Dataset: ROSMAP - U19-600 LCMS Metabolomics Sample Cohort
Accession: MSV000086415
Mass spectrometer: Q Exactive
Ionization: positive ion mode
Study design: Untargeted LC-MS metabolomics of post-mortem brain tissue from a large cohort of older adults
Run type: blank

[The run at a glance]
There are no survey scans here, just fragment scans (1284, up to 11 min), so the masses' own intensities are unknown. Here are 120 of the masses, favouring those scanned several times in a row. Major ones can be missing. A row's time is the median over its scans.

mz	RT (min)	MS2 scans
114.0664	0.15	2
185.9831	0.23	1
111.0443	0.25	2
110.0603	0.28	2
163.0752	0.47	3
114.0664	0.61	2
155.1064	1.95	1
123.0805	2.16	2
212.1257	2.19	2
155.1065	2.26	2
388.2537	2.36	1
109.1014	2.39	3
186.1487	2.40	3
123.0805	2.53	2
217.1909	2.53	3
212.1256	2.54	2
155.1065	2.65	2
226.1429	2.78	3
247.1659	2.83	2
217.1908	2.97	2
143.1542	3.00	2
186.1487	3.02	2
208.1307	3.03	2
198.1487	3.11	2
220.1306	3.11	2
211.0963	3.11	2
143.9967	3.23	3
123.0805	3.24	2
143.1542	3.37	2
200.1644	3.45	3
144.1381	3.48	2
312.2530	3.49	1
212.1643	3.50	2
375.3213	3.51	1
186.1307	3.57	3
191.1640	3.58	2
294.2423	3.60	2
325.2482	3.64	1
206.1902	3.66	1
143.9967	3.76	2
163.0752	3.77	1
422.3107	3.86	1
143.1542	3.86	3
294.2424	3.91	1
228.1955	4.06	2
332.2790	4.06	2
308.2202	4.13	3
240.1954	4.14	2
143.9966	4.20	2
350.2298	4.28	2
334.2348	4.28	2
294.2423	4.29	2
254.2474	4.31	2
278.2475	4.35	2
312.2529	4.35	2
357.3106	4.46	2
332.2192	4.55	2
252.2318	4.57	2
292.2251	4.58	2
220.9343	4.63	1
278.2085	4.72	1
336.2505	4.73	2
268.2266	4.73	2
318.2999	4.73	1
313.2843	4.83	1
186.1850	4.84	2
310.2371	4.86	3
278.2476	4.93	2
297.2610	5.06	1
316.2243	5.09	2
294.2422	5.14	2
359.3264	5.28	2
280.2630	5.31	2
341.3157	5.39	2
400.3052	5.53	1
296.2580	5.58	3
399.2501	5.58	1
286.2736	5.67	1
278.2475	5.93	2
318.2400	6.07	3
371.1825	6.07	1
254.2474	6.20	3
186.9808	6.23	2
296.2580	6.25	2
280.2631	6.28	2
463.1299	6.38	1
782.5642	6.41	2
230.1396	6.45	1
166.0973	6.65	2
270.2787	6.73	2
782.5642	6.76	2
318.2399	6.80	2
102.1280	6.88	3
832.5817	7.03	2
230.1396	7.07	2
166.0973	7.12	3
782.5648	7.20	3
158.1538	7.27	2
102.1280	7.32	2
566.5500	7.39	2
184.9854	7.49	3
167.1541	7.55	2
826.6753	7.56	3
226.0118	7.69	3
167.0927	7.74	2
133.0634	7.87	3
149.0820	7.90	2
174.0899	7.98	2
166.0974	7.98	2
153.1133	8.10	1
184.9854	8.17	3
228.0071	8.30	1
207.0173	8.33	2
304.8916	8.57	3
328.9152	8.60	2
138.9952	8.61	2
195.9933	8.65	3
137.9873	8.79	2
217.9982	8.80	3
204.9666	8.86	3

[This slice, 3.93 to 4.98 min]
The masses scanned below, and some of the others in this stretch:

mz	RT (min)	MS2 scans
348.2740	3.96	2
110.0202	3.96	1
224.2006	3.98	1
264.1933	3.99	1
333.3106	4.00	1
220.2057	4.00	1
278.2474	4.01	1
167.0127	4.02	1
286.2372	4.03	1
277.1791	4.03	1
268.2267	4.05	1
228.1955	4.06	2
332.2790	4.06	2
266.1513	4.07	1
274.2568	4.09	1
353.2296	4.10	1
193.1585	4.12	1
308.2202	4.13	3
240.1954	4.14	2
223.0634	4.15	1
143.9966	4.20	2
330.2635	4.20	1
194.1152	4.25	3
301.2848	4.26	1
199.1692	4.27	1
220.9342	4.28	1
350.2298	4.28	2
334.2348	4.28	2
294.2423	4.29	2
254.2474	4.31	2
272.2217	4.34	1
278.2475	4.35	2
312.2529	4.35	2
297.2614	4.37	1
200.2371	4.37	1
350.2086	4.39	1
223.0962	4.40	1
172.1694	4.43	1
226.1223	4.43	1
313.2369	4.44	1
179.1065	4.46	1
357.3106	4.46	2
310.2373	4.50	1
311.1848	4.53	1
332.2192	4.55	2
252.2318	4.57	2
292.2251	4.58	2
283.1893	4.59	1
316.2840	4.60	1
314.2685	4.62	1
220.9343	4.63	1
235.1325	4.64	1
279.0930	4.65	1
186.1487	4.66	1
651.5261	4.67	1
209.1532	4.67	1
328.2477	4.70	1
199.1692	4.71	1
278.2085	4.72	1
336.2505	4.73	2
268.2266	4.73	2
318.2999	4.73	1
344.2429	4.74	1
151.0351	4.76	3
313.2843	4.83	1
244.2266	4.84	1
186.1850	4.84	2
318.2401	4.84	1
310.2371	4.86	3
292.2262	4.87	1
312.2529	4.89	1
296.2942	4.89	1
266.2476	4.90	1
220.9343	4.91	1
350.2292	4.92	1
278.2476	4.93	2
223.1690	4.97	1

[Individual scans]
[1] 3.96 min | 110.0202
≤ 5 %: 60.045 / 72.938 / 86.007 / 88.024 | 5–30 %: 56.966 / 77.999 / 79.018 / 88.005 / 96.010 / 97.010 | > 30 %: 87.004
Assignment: Reads as inorganic or metal-containing ion. This scan alone may not settle the call.

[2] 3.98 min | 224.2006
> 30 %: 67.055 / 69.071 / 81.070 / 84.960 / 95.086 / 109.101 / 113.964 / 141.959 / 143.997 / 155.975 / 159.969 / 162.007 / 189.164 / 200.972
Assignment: Composition C14H26NO+; not identified further.
Peaks: 189.164 C14H21+ | 109.101 C8H13+ | 95.086 C7H11+ | 81.070 C6H9+ | 69.071 C5H9+ | 67.055 C5H7+

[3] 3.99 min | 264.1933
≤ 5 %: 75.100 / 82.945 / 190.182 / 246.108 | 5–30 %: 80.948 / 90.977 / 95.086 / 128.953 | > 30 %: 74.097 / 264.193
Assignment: By mass alone: 95.086 C7H11+, 74.097 C4H12N+.

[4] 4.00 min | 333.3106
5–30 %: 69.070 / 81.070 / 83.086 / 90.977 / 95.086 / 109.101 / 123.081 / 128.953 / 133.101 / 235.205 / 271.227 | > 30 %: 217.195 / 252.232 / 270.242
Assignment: Formula candidates: C18H41N2O3+ 0.37. By mass alone: 133.101 C10H13+, 123.081 C8H11O+, 109.101 C8H13+, 95.086 C7H11+, 83.086 C6H11+, 81.070 C6H9+, 69.070 C5H9+.

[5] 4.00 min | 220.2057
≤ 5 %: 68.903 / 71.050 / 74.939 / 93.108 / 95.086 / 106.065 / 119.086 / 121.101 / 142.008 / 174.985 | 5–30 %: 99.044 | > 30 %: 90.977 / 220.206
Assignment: Ion formula probably C15H26N+.

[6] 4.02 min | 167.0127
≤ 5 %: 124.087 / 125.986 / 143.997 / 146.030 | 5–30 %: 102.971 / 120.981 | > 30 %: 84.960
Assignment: Reads as inorganic or metal-containing ion.

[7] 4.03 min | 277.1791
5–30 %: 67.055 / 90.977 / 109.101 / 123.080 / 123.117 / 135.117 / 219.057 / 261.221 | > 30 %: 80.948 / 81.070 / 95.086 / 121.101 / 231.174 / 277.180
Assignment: Ion formula probably C17H25O3+. This scan alone may not settle the call.
Peaks: 277.180 C17H25O3+ precursor | 231.174 C16H23O+ | 135.117 C10H15+ | 123.117 C9H15+ | 123.080 C8H11O+ | 121.101 C9H13+ | 109.101 C8H13+ | 95.086 C7H11+ | 81.070 C6H9+ | 67.055 C5H7+

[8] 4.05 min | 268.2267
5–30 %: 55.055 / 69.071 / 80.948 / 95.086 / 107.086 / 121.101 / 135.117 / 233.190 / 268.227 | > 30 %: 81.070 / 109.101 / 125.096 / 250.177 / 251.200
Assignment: Composition C16H30NO2+; not identified further.
Peaks: 268.227 C16H30NO2+ precursor | 251.200 C16H27O2+ | 233.190 C16H25O+ | 135.117 C10H15+ | 125.096 C8H13O+ | 121.101 C9H13+ | 109.101 C8H13+ | 107.086 C8H11+ | 95.086 C7H11+ | 81.070 C6H9+ | 69.071 C5H9+ | 55.055 C4H7+

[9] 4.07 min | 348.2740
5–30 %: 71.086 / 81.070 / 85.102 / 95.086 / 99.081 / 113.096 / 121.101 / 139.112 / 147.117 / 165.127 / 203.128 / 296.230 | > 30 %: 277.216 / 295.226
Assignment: A weak lead: FA 18:1;O3, C18H34O5, [M+NH4]+.
Peaks: 295.226 C18H31O3+ | 277.216 C18H29O2+ | 203.128 C10H19O4+ | 165.127 C11H17O+ | 147.117 C11H15+ | 139.112 C9H15O+ | 121.101 C9H13+ | 113.096 C7H13O+ | 99.081 C6H11O+ | 95.086 C7H11+ | 85.102 C6H13+ | 81.070 C6H9+ | 71.086 C5H11+

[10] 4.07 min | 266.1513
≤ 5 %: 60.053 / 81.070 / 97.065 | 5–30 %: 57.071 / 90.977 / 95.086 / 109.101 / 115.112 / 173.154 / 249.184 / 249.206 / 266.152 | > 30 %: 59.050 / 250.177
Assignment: [M+K]+ of C13H25NO2; a weak lead is 13-aminotridec-8-enoic acid, NCCCCC=CCCCCCCC(=O)O or something close to it. Class: Fatty Acyls. This ion alone may not settle the call.
Peaks: 266.152 C13H25KNO2+ precursor | 173.154 C10H21O2+ | 115.112 C7H15O+ | 109.101 C8H13+ | 97.065 C6H9O+ | 95.086 C7H11+ | 81.070 C6H9+ | 59.050 C3H7O+ | 57.071 C4H9+

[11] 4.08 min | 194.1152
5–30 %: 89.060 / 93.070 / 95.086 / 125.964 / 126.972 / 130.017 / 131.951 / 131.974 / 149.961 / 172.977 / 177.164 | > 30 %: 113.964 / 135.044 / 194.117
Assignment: Reads as inorganic or metal-containing ion. This scan alone may not settle the call.

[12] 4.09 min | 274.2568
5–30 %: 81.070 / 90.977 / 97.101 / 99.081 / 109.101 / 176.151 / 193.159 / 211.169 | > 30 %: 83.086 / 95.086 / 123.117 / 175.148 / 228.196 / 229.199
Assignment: Losses from the precursor: C2H7N to 229.199.

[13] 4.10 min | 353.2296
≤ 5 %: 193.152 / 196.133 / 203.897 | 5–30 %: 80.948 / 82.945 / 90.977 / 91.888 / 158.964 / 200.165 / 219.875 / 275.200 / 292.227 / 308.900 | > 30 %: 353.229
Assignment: Composition C18H34NaO5+; not identified further. This ion alone may not settle the call.

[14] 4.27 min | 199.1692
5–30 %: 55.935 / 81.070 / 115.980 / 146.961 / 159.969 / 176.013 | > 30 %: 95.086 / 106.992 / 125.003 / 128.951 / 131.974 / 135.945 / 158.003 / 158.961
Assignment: Ion C12H23O2+, likely [M+H]+ of C12H22O2; structure open. Much of the strong signal is not assigned to this ion.

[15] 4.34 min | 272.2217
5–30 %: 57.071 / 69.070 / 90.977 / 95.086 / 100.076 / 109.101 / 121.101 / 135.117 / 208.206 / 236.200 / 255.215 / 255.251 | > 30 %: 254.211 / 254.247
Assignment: Ion C15H30NO3+, likely [M+H]+ of C15H29NO3; structure open.
Peaks: 254.211 C15H28NO2+ | 236.200 C15H26NO+ | 208.206 C14H26N+ | 135.117 C10H15+ | 121.101 C9H13+ | 109.101 C8H13+ | 100.076 C5H10NO+ | 95.086 C7H11+ | 69.070 C5H9+ | 57.071 C4H9+

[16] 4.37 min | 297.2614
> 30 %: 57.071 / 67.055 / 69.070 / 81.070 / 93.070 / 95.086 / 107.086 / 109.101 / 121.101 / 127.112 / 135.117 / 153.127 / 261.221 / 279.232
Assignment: Composition C18H34NO2+; not identified further. What was isolated is the M+1 isotope of that ion.

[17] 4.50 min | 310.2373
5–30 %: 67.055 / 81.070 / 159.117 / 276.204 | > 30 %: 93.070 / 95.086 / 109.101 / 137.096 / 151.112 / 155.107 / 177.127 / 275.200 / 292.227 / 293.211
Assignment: Composition C18H32NO3+; not identified further.
Peaks: 293.211 C18H29O3+ | 292.227 C18H30NO2+ | 275.200 C18H27O2+ | 177.127 C12H17O+ | 159.117 C12H15+ | 155.107 C9H15O2+ | 151.112 C10H15O+ | 137.096 C9H13O+ | 109.101 C8H13+ | 95.086 C7H11+ | 93.070 C7H9+ | 81.070 C6H9+ | 67.055 C5H7+

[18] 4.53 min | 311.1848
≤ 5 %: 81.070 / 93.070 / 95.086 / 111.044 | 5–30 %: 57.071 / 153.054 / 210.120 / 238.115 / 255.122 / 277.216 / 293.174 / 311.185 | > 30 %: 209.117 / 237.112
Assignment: Composition C17H27O5+; not identified further.
Peaks: 311.185 C17H27O5+ precursor | 293.174 C17H25O4+ | 255.122 C13H19O5+ | 237.112 C13H17O4+ | 209.117 C12H17O3+ | 153.054 C8H9O3+ | 111.044 C6H7O2+ | 57.071 C4H9+

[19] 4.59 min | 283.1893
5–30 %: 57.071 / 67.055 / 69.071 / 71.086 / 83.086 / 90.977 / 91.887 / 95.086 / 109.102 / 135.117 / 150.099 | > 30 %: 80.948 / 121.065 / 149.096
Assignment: Ion C16H27O4+, likely [M+H]+ of C16H26O4; structure open. This scan alone may not settle the call.
Peaks: 149.096 C10H13O+ | 135.117 C10H15+ | 121.065 C8H9O+ | 109.102 C8H13+ | 95.086 C7H11+ | 83.086 C6H11+ | 71.086 C5H11+ | 69.071 C5H9+ | 67.055 C5H7+ | 57.071 C4H9+

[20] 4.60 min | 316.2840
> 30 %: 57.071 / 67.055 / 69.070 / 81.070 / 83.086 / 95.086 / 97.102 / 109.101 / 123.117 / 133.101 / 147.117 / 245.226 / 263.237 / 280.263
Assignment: Composition C18H38NO3+; not identified further.
Peaks: 263.237 C18H31O+ | 245.226 C18H29+ | 147.117 C11H15+ | 133.101 C10H13+ | 123.117 C9H15+ | 109.101 C8H13+ | 97.102 C7H13+ | 95.086 C7H11+ | 83.086 C6H11+ | 81.070 C6H9+ | 69.070 C5H9+ | 67.055 C5H7+ | 57.071 C4H9+

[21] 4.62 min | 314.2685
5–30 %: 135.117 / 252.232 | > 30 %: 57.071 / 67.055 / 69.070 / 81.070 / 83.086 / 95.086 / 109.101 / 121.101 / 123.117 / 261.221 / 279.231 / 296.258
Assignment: Composition C18H36NO3+; not identified further.
Peaks: 296.258 C18H34NO2+ | 279.231 C18H31O2+ | 261.221 C18H29O+ | 135.117 C10H15+ | 123.117 C9H15+ | 121.101 C9H13+ | 109.101 C8H13+ | 95.086 C7H11+ | 83.086 C6H11+ | 81.070 C6H9+ | 69.070 C5H9+ | 67.055 C5H7+ | 57.071 C4H9+

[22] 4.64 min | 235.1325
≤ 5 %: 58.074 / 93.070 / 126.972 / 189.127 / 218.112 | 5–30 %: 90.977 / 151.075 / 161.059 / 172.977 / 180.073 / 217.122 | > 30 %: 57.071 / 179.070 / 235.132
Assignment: Ion C14H19O3+, likely [M+H]+ of C14H18O3; structure open.
Ranked candidates for C14H18O3 [M+H]+: 7-tert-butyl-5,8-dihydroxy-3,4-dihydro-2H-naphthalen-1-one, CC(C)(C)c1cc(O)c2c(c1O)C(=O)CCC2: 9% | 1-(3-acetyl-5-tert-butyl-2-hydroxyphenyl)ethanone, CC(=O)c1cc(C(C)(C)C)cc(C(C)=O)c1O: 4% | CC(C)(C)c1cc(C(=O)O)c(O)c2c1CCC2: 4% | not listed: 83%
Peaks: 235.132 C14H19O3+ precursor | 217.122 C14H17O2+ | 179.070 C10H11O3+ | 161.059 C10H9O2+ | 151.075 C9H11O2+ | 93.070 C7H9+ | 57.071 C4H9+

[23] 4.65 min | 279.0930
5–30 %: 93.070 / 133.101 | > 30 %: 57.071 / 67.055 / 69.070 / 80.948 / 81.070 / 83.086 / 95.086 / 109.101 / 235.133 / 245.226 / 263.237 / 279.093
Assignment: Ion formula probably C18H16OP+. This scan alone may not settle the call.

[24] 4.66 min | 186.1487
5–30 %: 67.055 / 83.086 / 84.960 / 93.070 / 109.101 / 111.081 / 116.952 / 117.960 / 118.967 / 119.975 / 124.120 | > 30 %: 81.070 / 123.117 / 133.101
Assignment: Ion C10H20NO2+, likely [M+NH4]+ of C10H16O2; structure open.
Ranked candidates for C10H16O2 [M+NH4]+: 3,6-dimethyl-octahydro-1-benzofuran-2-one, CC1CCC2C(C1)OC(=O)C2C: 8% | CC1COC(=O)C2C(C)CCC12: 7% | Iridodial, CC(C=O)C1CCC(C)C1C=O: 6% | not listed: 79%
Peaks: 133.101 C10H13+ | 123.117 C9H15+ | 111.081 C7H11O+ | 109.101 C8H13+ | 93.070 C7H9+ | 83.086 C6H11+ | 81.070 C6H9+ | 67.055 C5H7+

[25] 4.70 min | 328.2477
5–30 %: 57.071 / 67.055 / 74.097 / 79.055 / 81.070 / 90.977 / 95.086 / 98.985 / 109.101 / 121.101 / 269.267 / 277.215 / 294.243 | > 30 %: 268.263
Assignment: Composition C18H34NO4+; not identified further.
Peaks: 121.101 C9H13+ | 109.101 C8H13+ | 95.086 C7H11+ | 81.070 C6H9+ | 79.055 C6H7+ | 67.055 C5H7+ | 57.071 C4H9+

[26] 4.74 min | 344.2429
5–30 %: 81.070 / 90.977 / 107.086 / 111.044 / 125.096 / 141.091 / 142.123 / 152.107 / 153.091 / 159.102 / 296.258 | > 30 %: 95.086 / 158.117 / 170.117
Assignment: Composition C18H34NO5+; not identified further.
Peaks: 170.117 C9H16NO2+ | 159.102 C8H15O3+ | 158.117 C8H16NO2+ | 153.091 C9H13O2+ | 152.107 C9H14NO+ | 142.123 C8H16NO+ | 141.091 C8H13O2+ | 125.096 C8H13O+ | 111.044 C6H7O2+ | 107.086 C8H11+ | 95.086 C7H11+ | 81.070 C6H9+

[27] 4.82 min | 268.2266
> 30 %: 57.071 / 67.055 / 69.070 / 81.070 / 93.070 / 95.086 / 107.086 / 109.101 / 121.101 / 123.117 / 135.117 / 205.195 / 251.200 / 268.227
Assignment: Composition C16H30NO2+; not identified further.
Peaks: 268.227 C16H30NO2+ precursor | 251.200 C16H27O2+ | 205.195 C15H25+ | 135.117 C10H15+ | 123.117 C9H15+ | 121.101 C9H13+ | 109.101 C8H13+ | 107.086 C8H11+ | 95.086 C7H11+ | 93.070 C7H9+ | 81.070 C6H9+ | 69.070 C5H9+ | 67.055 C5H7+ | 57.071 C4H9+

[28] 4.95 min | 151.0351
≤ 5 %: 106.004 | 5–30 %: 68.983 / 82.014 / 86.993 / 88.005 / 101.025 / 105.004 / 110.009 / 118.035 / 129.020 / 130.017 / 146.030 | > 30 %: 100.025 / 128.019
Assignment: Reads as magnesium adduct ion (MgC5H7N2O2+).

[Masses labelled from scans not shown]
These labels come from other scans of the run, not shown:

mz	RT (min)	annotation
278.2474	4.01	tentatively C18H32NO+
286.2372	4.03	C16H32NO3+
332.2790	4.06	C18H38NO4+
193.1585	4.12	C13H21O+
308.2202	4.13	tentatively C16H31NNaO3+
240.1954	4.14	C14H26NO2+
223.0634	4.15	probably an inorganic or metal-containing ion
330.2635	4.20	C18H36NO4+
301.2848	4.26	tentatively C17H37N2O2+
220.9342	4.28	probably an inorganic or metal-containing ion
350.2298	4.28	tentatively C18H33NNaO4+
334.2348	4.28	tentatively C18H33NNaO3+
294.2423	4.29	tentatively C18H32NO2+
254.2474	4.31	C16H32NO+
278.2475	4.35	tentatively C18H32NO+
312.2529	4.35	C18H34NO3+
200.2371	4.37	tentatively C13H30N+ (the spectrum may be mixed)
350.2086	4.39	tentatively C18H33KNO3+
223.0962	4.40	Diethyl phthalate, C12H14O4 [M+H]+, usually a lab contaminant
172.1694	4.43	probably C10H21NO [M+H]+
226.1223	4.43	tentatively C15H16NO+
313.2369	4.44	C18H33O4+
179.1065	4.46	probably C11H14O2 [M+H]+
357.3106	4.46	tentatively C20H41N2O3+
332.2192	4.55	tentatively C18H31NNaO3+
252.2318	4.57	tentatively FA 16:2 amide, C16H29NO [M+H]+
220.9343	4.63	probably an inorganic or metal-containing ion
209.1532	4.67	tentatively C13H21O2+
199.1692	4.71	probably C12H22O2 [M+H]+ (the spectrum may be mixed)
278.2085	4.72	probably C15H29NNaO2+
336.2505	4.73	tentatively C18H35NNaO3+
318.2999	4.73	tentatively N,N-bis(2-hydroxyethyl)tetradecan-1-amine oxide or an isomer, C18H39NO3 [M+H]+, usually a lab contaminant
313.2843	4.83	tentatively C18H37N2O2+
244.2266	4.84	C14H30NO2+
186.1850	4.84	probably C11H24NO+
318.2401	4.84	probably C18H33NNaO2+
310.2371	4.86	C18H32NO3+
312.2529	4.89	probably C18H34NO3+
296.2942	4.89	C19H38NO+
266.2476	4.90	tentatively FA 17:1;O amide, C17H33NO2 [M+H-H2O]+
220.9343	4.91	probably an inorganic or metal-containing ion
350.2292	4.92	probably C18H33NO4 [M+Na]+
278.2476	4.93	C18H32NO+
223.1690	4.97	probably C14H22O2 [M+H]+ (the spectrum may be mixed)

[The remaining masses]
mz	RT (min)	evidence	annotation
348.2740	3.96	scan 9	tentatively FA 18:1;O3, C18H34O5 [M+NH4]+
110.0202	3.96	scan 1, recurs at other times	probably an inorganic or metal-containing ion (perhaps background, or a peak's tail)
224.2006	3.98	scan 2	C14H26NO+
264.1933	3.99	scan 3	unknown
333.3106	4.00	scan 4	unknown
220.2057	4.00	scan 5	tentatively C15H26N+
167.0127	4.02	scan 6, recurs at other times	probably an inorganic or metal-containing ion (perhaps background, or a peak's tail)
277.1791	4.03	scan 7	tentatively C17H25O3+
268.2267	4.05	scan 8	C16H30NO2+
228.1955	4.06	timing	probably [M+H]+ of the molecule that gives 266.1513 (tentatively 13-aminotridec-8-enoic acid or an isomer)
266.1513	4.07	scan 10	tentatively 13-aminotridec-8-enoic acid or an isomer, C13H25NO2 [M+K]+
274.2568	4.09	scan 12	unknown
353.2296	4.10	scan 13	probably C18H34NaO5+
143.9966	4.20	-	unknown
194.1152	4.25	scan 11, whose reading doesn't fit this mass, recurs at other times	unknown (perhaps background, or a peak's tail)
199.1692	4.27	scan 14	probably C12H22O2 [M+H]+ (the spectrum may be mixed)
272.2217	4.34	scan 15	probably C15H29NO3 [M+H]+
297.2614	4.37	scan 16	perhaps an isotope peak of C18H34NO2+
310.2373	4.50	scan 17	C18H32NO3+
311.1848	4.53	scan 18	C17H27O5+
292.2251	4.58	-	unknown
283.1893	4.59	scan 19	probably C16H26O4 [M+H]+
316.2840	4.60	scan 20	C18H38NO3+
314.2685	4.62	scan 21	C18H36NO3+
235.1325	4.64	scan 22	probably C14H18O3 [M+H]+
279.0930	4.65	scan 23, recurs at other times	tentatively C18H16OP+ (perhaps background, or a peak's tail)
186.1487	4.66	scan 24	probably C10H16O2 [M+NH4]+
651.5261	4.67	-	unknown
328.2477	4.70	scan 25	C18H34NO4+
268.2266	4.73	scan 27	C16H30NO2+
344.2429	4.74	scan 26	C18H34NO5+
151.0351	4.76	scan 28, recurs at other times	probably a magnesium adduct ion (perhaps background, or a peak's tail)
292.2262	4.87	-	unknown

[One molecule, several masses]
- At 4.07 min, 2 masses probably come from one molecule, tentatively 13-aminotridec-8-enoic acid or an isomer (C13H25NO2): 266.1513 [M+K]+ and 228.1955 [M+H]+.